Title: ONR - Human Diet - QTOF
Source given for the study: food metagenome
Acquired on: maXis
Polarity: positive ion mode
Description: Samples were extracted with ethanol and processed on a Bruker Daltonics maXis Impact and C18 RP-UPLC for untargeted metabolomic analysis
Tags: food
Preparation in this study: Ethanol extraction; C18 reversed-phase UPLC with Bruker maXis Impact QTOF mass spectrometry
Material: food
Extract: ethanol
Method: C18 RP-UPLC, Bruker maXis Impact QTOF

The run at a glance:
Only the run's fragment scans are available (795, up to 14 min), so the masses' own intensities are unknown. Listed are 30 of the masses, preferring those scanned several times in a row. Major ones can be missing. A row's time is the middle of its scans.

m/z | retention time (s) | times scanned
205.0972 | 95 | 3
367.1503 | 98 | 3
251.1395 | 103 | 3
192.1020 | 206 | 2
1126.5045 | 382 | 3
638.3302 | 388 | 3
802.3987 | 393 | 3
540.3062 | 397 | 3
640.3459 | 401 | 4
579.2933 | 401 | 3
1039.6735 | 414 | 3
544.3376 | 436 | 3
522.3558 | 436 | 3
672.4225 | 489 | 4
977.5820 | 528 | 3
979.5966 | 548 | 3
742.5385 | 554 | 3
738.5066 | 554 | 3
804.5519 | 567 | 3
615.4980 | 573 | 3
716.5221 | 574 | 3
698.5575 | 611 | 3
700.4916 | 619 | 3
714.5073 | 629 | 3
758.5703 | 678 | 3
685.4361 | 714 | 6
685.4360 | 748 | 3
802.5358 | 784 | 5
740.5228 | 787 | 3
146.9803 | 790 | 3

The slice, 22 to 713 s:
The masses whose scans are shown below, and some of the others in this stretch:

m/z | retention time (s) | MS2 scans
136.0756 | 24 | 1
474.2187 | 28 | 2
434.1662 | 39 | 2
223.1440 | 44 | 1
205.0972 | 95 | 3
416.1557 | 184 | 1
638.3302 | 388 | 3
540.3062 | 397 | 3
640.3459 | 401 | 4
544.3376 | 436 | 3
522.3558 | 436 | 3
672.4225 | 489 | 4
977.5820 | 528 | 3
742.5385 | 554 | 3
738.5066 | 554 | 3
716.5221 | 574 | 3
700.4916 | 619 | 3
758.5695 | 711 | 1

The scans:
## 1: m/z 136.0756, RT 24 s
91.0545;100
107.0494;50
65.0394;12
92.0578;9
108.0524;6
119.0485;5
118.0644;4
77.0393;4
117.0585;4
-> Peaks explained: 119.0485 C8H7O+, 107.0494 C7H7O+, 91.0545 C7H7+, 65.0394 C5H5+. Ion formula C8H10NO+; adduct and structure open. May be an in-source fragment. (p = 1.00)

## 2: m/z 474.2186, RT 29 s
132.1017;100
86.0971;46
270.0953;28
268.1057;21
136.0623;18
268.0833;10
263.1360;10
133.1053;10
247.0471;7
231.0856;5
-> Ion formula C18H36NO13+; adduct and structure open. This ion alone may not settle the call. (p = 0.90)

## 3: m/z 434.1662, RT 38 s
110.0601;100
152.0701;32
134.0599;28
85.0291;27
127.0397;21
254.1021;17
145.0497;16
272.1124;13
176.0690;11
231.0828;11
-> Fragment formulas: 152.0701 C8H10NO2+, 110.0601 C6H8NO+. Ion C18H28NO11+, likely [M+H]+ of C18H27NO11; structure open. (p = 0.98)

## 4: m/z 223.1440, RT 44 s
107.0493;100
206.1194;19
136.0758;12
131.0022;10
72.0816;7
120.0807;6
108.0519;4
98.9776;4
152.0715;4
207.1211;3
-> Peaks explained: 136.0758 C8H10NO+, 120.0807 C8H10N+, 107.0493 C7H7O+, 72.0816 C4H10N+. Ion formula C12H19N2O2+; adduct and structure open. (p = 1.00) Likely class: Benzene and substituted derivatives.

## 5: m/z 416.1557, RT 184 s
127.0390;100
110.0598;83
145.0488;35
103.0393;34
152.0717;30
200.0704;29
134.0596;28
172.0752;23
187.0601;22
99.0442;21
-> Ion C18H26NO10+, likely [M+H]+ of C18H25NO10; structure open. (p = 0.98). Likely class: Saccharolipids.
Possible structures for C18H25NO10 [M+H]+ (probability):
- 10% CC(O)(CC(=O)O)CC(=O)OCC1OC(Oc2ccc(N)cc2)C(O)C(O)C1O (in silico)
- 90% other

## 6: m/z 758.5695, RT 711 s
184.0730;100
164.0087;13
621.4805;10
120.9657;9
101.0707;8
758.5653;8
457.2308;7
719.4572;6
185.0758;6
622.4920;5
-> Level 3: PC 34:2 | C42H80NO8P | [M+H]+.

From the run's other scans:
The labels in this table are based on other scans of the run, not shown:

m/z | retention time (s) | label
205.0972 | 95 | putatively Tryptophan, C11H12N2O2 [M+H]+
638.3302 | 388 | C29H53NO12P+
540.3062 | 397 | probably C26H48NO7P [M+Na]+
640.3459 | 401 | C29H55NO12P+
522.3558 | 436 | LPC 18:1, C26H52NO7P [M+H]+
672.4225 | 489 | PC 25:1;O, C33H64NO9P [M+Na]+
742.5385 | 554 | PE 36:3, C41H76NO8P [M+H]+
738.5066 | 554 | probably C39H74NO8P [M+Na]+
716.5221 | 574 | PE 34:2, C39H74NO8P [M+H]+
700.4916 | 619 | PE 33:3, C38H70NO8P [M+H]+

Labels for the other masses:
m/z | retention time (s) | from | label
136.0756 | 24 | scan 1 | C8H10NO+
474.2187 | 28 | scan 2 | probably C18H36NO13+
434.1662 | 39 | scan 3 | probably C18H27NO11 [M+H]+
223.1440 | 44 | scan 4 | C12H19N2O2+
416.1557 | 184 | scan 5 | probably C18H25NO10 [M+H]+
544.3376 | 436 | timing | probably [M+Na]+ of the molecule that gives 522.3558 (LPC 18:1)
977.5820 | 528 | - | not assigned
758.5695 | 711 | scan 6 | PC 34:2, C42H80NO8P [M+H]+

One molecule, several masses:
- At 436 s, 2 masses probably come from one molecule, LPC 18:1 (C26H52NO7P): 522.3558 [M+H]+ and 544.3376 [M+Na]+.